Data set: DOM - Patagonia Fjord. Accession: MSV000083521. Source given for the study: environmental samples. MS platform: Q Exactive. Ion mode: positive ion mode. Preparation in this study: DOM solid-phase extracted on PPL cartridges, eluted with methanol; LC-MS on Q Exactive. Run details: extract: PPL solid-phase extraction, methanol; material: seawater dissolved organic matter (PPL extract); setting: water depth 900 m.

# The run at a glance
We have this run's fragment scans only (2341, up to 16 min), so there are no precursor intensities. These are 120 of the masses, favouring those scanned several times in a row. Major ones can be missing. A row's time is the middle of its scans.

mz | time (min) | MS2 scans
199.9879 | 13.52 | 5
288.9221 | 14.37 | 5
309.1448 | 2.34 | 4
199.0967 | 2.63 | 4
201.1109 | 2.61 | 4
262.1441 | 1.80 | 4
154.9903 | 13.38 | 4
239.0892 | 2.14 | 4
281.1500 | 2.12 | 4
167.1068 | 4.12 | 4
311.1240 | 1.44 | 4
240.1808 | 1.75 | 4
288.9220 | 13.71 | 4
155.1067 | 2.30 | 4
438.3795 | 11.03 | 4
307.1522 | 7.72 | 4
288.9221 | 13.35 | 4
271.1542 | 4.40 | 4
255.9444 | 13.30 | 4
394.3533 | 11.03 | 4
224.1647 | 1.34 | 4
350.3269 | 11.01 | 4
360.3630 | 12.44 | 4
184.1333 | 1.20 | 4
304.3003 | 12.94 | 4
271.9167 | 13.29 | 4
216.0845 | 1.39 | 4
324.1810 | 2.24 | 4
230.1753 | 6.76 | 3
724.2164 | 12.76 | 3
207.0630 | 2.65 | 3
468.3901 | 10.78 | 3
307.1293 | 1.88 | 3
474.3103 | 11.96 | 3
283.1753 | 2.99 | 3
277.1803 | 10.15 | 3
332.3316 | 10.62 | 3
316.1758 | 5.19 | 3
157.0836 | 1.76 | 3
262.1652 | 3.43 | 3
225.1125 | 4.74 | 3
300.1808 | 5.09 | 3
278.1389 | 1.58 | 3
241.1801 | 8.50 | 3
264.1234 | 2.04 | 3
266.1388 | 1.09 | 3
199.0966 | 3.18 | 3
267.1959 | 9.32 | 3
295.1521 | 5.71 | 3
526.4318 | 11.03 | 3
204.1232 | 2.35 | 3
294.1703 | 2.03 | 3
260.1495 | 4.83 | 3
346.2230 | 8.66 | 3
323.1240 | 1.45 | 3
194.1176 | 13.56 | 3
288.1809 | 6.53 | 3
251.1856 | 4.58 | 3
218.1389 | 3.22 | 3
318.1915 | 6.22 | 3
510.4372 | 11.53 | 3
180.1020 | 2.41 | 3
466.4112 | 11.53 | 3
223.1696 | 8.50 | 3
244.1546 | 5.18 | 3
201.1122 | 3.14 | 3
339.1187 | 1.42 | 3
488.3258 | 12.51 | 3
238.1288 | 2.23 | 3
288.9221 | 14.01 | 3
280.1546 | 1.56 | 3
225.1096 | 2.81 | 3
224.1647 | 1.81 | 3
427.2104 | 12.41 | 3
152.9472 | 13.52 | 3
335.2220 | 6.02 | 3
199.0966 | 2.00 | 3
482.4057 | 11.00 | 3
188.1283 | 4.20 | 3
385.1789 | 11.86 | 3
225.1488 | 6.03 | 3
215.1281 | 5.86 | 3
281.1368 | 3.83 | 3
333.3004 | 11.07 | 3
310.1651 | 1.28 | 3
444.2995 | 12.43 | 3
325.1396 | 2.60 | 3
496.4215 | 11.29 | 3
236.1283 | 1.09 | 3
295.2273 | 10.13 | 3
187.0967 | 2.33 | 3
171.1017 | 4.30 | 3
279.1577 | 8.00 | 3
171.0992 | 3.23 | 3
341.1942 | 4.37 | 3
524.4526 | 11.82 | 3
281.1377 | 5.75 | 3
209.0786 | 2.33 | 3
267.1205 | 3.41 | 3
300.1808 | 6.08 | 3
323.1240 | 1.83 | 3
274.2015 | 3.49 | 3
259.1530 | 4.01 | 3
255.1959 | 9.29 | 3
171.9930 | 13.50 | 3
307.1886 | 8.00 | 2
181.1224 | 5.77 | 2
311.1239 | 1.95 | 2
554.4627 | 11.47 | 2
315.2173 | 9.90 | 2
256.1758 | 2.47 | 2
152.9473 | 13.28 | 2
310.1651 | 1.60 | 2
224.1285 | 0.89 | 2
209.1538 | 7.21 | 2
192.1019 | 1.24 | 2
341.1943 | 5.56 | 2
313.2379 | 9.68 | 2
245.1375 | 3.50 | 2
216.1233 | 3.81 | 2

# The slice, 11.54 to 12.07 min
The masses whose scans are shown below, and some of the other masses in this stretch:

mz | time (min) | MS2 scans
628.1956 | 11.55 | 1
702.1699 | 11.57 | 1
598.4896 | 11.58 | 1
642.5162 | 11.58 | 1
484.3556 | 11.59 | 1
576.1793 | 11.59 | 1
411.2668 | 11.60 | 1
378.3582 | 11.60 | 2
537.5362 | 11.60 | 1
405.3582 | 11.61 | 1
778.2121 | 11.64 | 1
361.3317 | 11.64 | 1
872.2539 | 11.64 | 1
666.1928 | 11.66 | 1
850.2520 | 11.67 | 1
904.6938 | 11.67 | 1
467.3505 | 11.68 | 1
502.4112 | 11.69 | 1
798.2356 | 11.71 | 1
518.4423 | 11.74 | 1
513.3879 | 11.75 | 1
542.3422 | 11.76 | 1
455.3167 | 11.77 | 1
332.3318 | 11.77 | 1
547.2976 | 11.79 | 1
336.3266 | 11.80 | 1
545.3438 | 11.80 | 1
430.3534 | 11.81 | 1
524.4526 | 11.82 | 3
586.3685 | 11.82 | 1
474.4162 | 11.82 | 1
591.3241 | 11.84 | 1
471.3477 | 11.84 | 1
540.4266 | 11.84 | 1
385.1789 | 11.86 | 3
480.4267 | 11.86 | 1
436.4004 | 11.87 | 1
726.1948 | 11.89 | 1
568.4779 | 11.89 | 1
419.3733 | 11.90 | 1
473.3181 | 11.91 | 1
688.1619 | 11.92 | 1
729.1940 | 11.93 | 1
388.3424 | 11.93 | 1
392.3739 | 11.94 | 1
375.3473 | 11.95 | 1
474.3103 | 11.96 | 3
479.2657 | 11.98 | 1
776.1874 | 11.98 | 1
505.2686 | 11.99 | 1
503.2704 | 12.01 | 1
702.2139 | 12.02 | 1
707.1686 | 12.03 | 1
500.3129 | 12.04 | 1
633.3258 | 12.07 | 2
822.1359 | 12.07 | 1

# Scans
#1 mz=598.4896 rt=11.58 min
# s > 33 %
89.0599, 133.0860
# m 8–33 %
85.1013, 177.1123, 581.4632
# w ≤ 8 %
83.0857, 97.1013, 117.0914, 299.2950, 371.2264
[M+NH4]+ of C31H64O9; a weak lead is CCCCCCCCCCCCCCCOCCOCCOCCOCCOCCOCCOCCOCCO or something close to it. Estimated probability 0.67. Likely class: Organooxygen compounds.
Peaks:
- 581.4632 = C31H65O9+ (loss of NH3)
- 299.2950 = C19H39O2+
- 117.0914 = C6H13O2+
- 97.1013 = C7H13+
- 85.1013 = C6H13+
- 83.0857 = C6H11+

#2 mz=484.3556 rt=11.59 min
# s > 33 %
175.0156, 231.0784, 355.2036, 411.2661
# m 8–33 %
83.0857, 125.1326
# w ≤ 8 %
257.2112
Small ions: 125.1326 C9H17+, 83.0857 C6H11+. Formula candidates: C27H51NO4P+ 0.39.

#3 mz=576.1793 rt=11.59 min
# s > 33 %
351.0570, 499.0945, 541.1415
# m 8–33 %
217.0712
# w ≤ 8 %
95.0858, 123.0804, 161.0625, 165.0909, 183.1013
Precursor loses H2O + NH3 to 541.1415. Formula candidates: C31H31NO8P+ 0.14.

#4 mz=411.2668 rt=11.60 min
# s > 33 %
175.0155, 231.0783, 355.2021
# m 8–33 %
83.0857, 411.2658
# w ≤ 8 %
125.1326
Tentative composition C23H40O4P+. Estimated probability 0.66.
Structure candidates for C23H39O4P [M+H]+, most likely first:
- CCCCOP(=O)(OCCCC)Oc1ccc(C2CCC(CCC)CC2)cc1 (in silico) (0.16)
- other (0.84)
Peaks:
- 411.2658 = C23H40O4P+ (precursor)
- 231.0783 = C10H16O4P+
- 175.0155 = C6H8O4P+
- 125.1326 = C9H17+
- 83.0857 = C6H11+

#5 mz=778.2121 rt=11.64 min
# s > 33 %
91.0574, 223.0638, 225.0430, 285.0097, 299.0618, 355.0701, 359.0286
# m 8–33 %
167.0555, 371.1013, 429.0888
Reads as siloxane background ion. Estimated probability 0.95.

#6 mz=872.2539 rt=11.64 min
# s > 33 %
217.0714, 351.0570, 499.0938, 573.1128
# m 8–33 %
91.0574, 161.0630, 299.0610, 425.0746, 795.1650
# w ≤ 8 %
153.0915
Small ions: 153.0915 C9H13O2+.

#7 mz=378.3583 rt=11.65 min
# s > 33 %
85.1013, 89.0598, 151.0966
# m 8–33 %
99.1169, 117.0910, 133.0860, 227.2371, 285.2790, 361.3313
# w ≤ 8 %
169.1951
[M+NH4]+ of C21H44O4; a weak lead is 1-[1-(1-dodecoxypropan-2-yloxy)propan-2-yloxy]propan-2-ol, CCCCCCCCCCCCOCC(C)OCC(C)OCC(C)O or something close to it. Estimated probability 0.57. Likely class: Organooxygen compounds.
Peaks:
- 361.3313 = C21H45O4+ (loss of NH3)
- 285.2790 = C18H37O2+
- 169.1951 = C12H25+
- 151.0966 = C6H15O4+
- 117.0910 = C6H13O2+
- 99.1169 = C7H15+
- 85.1013 = C6H13+

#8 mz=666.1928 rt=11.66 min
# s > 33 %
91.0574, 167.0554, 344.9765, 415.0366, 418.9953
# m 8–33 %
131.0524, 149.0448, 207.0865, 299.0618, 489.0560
Small ions: 149.0448 C5H9O5+.

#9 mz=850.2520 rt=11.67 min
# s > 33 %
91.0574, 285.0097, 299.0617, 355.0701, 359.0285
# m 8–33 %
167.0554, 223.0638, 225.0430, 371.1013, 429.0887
Reads as siloxane background ion. Estimated probability 0.95.

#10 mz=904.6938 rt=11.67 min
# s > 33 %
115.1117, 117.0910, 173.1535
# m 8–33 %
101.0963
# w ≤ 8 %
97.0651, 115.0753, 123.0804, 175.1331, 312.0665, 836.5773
Tentative composition C46H98NO15+. Estimated probability 0.66.
Structure candidates for C46H94O15 [M+NH4]+, most likely first:
- CCCCOCC(C)OCC(C)OCC(C)OCC(C)OCC(C)OCC(C)OCC(C)OCC(C)OCC(C)OCC(C)OCC(C)OCC(C)OCC(C)OCC(C)O (0.43)
- CCCCOC(C)COC(C)COC(C)COC(C)COC(C)COC(C)COC(C)COC(C)COC(C)COC(C)COC(C)COC(C)COC(C)COC(C)CO (0.09)
- other (0.48)
Peaks:
- 175.1331 = C9H19O3+
- 173.1535 = C10H21O2+
- 117.0910 = C6H13O2+
- 115.1117 = C7H15O+
- 115.0753 = C6H11O2+
- 101.0963 = C6H13O+
- 97.0651 = C6H9O+

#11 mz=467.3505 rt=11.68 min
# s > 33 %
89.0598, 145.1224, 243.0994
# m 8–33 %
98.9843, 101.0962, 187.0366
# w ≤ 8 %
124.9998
Tentative composition C24H52O6P+. Estimated probability 0.84. Likely class: Organic phosphoric acids and derivatives.
Peaks:
- 243.0994 = C8H20O6P+
- 187.0366 = C4H12O6P+
- 145.1224 = C8H17O2+
- 124.9998 = C2H6O4P+
- 101.0962 = C6H13O+
- 98.9843 = H4O4P+

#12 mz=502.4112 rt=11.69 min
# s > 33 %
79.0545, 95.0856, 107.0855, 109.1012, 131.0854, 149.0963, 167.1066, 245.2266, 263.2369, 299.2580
The ion is C28H56NO6+. This scan alone may not settle the call. Estimated probability 0.93.
Peaks:
- 299.2580 = C18H35O3+
- 263.2369 = C18H31O+
- 245.2266 = C18H29+
- 167.1066 = C10H15O2+
- 149.0963 = C10H13O+
- 131.0854 = C10H11+
- 109.1012 = C8H13+
- 107.0855 = C8H11+
- 95.0856 = C7H11+
- 79.0545 = C6H7+

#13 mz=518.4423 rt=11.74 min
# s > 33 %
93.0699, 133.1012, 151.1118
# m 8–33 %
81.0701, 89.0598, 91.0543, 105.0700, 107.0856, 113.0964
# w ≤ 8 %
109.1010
Tentative composition C29H60NO6+. This ion alone may not settle the call. Estimated probability 0.76.
Peaks:
- 151.1118 = C10H15O+
- 113.0964 = C7H13O+
- 109.1010 = C8H13+
- 107.0856 = C8H11+
- 105.0700 = C8H9+
- 93.0699 = C7H9+
- 91.0543 = C7H7+
- 81.0701 = C6H9+

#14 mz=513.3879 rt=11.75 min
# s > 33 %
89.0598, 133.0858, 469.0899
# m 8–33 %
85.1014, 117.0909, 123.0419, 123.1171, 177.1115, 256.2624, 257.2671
Small ions: 123.1171 C9H15+, 117.0909 C6H13O2+, 89.0598 C4H9O2+, 85.1014 C6H13+. Often a marker: 89.0598 (polyethylene glycol unit); isomers are possible.

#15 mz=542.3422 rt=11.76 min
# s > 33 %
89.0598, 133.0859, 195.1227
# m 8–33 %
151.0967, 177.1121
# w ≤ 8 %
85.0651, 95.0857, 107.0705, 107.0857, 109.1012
Small ions: 151.0967 C6H15O4+, 109.1012 C8H13+, 107.0705 C4H11O3+, 95.0857 C7H11+, 89.0598 C4H9O2+. Often a marker: 89.0598 (polyethylene glycol unit); isomers are possible.

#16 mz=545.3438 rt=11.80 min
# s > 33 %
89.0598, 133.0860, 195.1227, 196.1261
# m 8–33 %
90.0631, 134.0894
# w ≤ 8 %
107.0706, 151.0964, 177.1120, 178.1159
Small ions: 151.0964 C6H15O4+, 107.0706 C4H11O3+, 89.0598 C4H9O2+. Often a marker: 89.0598 (polyethylene glycol unit); isomers are possible.

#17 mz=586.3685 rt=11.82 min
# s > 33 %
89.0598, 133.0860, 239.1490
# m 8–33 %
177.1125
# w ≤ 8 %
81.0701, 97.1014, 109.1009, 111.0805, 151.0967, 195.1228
Small ions: 151.0967 C6H15O4+, 89.0598 C4H9O2+. Often a marker: 89.0598 (polyethylene glycol unit); isomers are possible. Formula candidates: C29H52N3O9+ 0.09.

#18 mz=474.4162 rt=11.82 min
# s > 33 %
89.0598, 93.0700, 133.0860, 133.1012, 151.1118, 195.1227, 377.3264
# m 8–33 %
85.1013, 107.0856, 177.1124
Ion C27H56NO5+, likely [M+NH4]+ of C27H52O5; structure open. Estimated probability 0.81.
Peaks:
- 377.3264 = C21H45O5+ (loss of C6H11N)
- 195.1227 = C8H19O5+
- 151.1118 = C10H15O+
- 107.0856 = C8H11+
- 93.0700 = C7H9+
- 85.1013 = C6H13+

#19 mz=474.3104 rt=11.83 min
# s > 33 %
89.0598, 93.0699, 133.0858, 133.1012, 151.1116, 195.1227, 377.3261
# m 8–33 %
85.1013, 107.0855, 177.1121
[M+NH4]+ of C21H44O8S; a weak lead is CCCCCCCCCCCCCOCCOCCOCCOCCOS(=O)(=O)O or something close to it. Estimated probability 0.57. Likely class: Organic sulfuric acids and derivatives. This scan alone may not settle the call.
Peaks:
- 377.3261 = C21H45O5+ (loss of H3NO3S)
- 195.1227 = C8H19O5+
- 177.1121 = C8H17O4+
- 151.1116 = C10H15O+
- 107.0855 = C8H11+
- 93.0699 = C7H9+
- 89.0598 = C4H9O2+
- 85.1013 = C6H13+

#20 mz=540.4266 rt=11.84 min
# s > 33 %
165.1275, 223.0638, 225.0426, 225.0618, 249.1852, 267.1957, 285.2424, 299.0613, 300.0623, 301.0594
Tentative composition C31H58NO6+. This spectrum alone may not be enough to confirm it. Estimated probability 0.60.
Peaks:
- 285.2424 = C17H33O3+
- 267.1957 = C16H27O3+
- 249.1852 = C16H25O2+
- 165.1275 = C11H17O+

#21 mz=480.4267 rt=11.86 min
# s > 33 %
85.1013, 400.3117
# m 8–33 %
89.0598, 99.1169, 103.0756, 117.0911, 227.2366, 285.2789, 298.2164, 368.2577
The ion is C26H58NO6+. This scan alone may not settle the call.

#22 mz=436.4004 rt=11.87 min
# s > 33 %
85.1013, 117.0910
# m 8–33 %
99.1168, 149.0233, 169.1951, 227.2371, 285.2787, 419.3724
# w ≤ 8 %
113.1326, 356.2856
[M+NH4]+ of C24H50O5; a weak lead is 2-[2-[2-(2-hexadecoxyethoxy)ethoxy]ethoxy]ethanol, CCCCCCCCCCCCCCCCOCCOCCOCCOCCO or something close to it. Estimated probability 0.52. Likely class: Organooxygen compounds.
Structure candidates for C24H50O5 [M+NH4]+, most likely first:
- 2-[2-[2-(2-hexadecoxyethoxy)ethoxy]ethoxy]ethanol, CCCCCCCCCCCCCCCCOCCOCCOCCOCCO (0.43)
- CCCCCCCCCCCCOCC(C)OCC(C)OCC(C)OCC(C)O (0.08)
- CCCCCCCCCCCCCCCOCC(C)OCCOCCOCCO (in silico) (0.03)
- other (0.46)
Peaks:
- 419.3724 = C24H51O5+ (loss of NH3)
- 227.2371 = C15H31O+
- 169.1951 = C12H25+
- 117.0910 = C6H13O2+
- 113.1326 = C8H17+
- 99.1168 = C7H15+
- 85.1013 = C6H13+

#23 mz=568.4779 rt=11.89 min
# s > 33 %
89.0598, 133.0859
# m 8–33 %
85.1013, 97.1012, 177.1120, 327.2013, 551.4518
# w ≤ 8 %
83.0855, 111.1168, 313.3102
[M+NH4]+ of C30H62O8; a weak lead is CCCCCCCCCCCCCCCCOCCOCCOCCOCCOCCOCCOCCO or something close to it. Estimated probability 0.69. Likely class: Organooxygen compounds.
Peaks:
- 551.4518 = C30H63O8+ (loss of NH3)
- 327.2013 = C14H31O8+
- 111.1168 = C8H15+
- 97.1012 = C7H13+
- 85.1013 = C6H13+
- 83.0855 = C6H11+

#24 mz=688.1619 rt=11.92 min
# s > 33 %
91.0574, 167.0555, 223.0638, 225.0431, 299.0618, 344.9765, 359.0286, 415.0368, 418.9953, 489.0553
Reads as siloxane background ion. Estimated probability 0.95.

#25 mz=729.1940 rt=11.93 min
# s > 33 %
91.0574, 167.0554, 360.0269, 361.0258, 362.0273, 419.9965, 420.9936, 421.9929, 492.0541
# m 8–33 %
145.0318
Not annotated.

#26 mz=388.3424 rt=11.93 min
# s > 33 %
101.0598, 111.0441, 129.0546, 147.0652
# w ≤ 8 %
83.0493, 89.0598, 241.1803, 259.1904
The ion is C22H46NO4+. Estimated probability 1.00. Likely class: Fatty Acyls.
Peaks:
- 259.1904 = C14H27O4+
- 147.0652 = C6H11O4+
- 129.0546 = C6H9O3+
- 111.0441 = C6H7O2+
- 101.0598 = C5H9O2+
- 83.0493 = C5H7O+

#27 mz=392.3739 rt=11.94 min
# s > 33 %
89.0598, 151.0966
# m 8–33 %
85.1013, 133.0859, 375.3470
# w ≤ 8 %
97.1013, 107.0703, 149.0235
Likely 2-[2-(2-hexadecoxyethoxy)ethoxy]ethanol, CCCCCCCCCCCCCCCCOCCOCCOCCO or a close isomer (C22H46O4, [M+NH4]+). Estimated probability 0.71. Likely class: Organooxygen compounds.
Peaks:
- 375.3470 = C22H47O4+ (loss of NH3)
- 151.0966 = C6H15O4+
- 107.0703 = C4H11O3+
- 85.1013 = C6H13+

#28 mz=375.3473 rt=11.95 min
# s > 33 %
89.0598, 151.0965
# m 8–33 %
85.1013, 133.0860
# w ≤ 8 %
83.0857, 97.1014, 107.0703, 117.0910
Comes out with scan 27, and the two masses fit one molecule, C22H46O4, as [M+NH4]+ there and [M+H]+ here. Likely 2-[2-(2-hexadecoxyethoxy)ethoxy]ethanol, CCCCCCCCCCCCCCCCOCCOCCOCCO or a close isomer (C22H46O4, [M+H]+). Estimated probability 0.71. Likely class: Organooxygen compounds.
Peaks:
- 151.0965 = C6H15O4+
- 117.0910 = C6H13O2+
- 107.0703 = C4H11O3+
- 97.1014 = C7H13+
- 85.1013 = C6H13+
- 83.0857 = C6H11+

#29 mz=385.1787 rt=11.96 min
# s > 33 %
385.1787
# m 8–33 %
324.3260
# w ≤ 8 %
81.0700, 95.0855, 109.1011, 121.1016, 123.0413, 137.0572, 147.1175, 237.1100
Small ions: 109.1011 C8H13+, 95.0855 C7H11+, 81.0700 C6H9+.

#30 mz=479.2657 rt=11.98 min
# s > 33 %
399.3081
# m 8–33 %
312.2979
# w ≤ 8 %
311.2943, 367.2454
Comes out with scan 19, and together they fit one molecule, C21H44O8S, as [M+NH4]+ there and [M+Na]+ here. Likely CCCCCCCCCCCCCOCCOCCOCCOCCOS(=O)(=O)O or a close isomer (C21H44O8S, [M+Na]+). Estimated probability 0.71.
Peaks:
- 399.3081 = C21H44NaO5+ (loss of SO3)
- 311.2943 = C20H39O2+

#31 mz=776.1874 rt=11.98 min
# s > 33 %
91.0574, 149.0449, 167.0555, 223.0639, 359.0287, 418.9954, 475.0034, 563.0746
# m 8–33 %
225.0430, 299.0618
Reads as siloxane background ion. Estimated probability 0.95.

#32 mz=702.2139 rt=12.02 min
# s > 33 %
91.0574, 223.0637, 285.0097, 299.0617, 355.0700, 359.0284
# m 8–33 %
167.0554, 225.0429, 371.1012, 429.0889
Reads as siloxane background ion. Estimated probability 0.95.

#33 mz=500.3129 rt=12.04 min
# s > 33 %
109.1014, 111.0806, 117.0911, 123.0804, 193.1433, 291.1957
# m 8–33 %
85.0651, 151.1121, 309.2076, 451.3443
Small ions: 151.1121 C10H15O+, 117.0911 C6H13O2+, 111.0806 C7H11O+, 109.1014 C8H13+, 85.0651 C5H9O+.

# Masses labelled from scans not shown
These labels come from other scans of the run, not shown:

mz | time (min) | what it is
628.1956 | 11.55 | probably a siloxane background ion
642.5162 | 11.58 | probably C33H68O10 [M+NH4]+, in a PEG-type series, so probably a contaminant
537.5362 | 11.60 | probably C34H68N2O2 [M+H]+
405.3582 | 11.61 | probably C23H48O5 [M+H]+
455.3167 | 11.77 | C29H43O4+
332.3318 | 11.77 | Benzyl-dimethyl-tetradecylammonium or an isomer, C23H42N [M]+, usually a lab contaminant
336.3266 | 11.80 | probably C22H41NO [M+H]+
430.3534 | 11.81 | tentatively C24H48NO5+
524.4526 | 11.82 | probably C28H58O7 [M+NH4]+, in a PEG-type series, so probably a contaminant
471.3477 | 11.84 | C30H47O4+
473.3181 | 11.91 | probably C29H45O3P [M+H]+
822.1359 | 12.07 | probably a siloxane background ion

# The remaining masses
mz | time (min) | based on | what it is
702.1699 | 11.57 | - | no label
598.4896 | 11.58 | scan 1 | tentatively CCCCCCCCCCCCCCCOCCOCCOCCOCCOCCOCCOCCOCCO or an isomer, C31H64O9 [M+NH4]+, usually a lab contaminant
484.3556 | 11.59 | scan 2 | no label
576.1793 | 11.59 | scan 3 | no label
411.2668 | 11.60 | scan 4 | tentatively C23H40O4P+
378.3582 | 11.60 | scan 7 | tentatively 1-[1-(1-dodecoxypropan-2-yloxy)propan-2-yloxy]propan-2-ol or an isomer, C21H44O4 [M+NH4]+, usually a lab contaminant
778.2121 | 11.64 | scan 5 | probably a siloxane background ion
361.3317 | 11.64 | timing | probably [M+H]+ of the molecule that gives 378.3582 (C21H44O4), usually a lab contaminant
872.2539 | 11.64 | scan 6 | no label
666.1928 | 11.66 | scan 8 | no label
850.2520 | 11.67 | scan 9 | probably a siloxane background ion
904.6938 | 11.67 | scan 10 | tentatively C46H98NO15+
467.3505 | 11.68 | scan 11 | tentatively C24H52O6P+
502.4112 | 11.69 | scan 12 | probably C28H56NO6+
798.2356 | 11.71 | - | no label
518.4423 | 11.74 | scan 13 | tentatively C29H60NO6+
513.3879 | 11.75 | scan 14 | no label
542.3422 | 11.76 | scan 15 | no label
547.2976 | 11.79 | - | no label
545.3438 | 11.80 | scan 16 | no label
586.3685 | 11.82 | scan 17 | no label
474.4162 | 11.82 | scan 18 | probably C27H52O5 [M+NH4]+
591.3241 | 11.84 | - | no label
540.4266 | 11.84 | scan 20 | tentatively C31H58NO6+
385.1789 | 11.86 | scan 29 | no label
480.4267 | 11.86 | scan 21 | probably C26H58NO6+, in a PEG-type series, so probably a contaminant
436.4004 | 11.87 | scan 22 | tentatively 2-[2-[2-(2-hexadecoxyethoxy)ethoxy]ethoxy]ethanol or an isomer, C24H50O5 [M+NH4]+, usually a lab contaminant
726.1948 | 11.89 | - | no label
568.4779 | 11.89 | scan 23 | tentatively CCCCCCCCCCCCCCCCOCCOCCOCCOCCOCCOCCOCCO or an isomer, C30H62O8 [M+NH4]+, usually a lab contaminant
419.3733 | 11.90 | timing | probably [M+H]+ of the molecule that gives 436.4004 (C24H50O5), usually a lab contaminant
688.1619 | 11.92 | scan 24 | probably a siloxane background ion
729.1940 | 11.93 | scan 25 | no label
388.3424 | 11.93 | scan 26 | C22H46NO4+
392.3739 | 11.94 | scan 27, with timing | probably [M+NH4]+ of the molecule that gives 375.3473 (likely 2-[2-(2-hexadecoxyethoxy)ethoxy]ethanol or an isomer), usually a lab contaminant
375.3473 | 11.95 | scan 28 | likely 2-[2-(2-hexadecoxyethoxy)ethoxy]ethanol or an isomer, C22H46O4 [M+H]+, usually a lab contaminant
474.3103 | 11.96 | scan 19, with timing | probably [M+NH4]+ of the molecule that gives 479.2657 (likely CCCCCCCCCCCCCOCCOCCOCCOCCOS(=O)(=O)O or an isomer), usually a lab contaminant
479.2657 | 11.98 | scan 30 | likely CCCCCCCCCCCCCOCCOCCOCCOCCOS(=O)(=O)O or an isomer, C21H44O8S [M+Na]+, usually a lab contaminant
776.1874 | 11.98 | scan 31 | probably a siloxane background ion
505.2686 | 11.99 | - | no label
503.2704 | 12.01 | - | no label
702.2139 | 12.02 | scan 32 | probably a siloxane background ion
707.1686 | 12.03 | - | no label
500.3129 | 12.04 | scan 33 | no label
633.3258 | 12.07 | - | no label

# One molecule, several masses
- At 11.60 min, 2 masses probably come from one molecule, tentatively 1-[1-(1-dodecoxypropan-2-yloxy)propan-2-yloxy]propan-2-ol or an isomer (C21H44O4), usually a lab contaminant: 378.3582 [M+NH4]+ and 361.3317 [M+H]+.
- At 11.87 min, 2 masses probably come from one molecule, tentatively 2-[2-[2-(2-hexadecoxyethoxy)ethoxy]ethoxy]ethanol or an isomer (C24H50O5), usually a lab contaminant: 436.4004 [M+NH4]+ and 419.3733 [M+H]+.
- At 11.95 min, 2 masses probably come from one molecule, likely 2-[2-(2-hexadecoxyethoxy)ethoxy]ethanol or an isomer (C22H46O4), usually a lab contaminant: 375.3473 [M+H]+ and 392.3739 [M+NH4]+.
- At 11.98 min, 2 masses probably come from one molecule, likely CCCCCCCCCCCCCOCCOCCOCCOCCOS(=O)(=O)O or an isomer (C21H44O8S), usually a lab contaminant: 479.2657 [M+Na]+ and 474.3103 [M+NH4]+.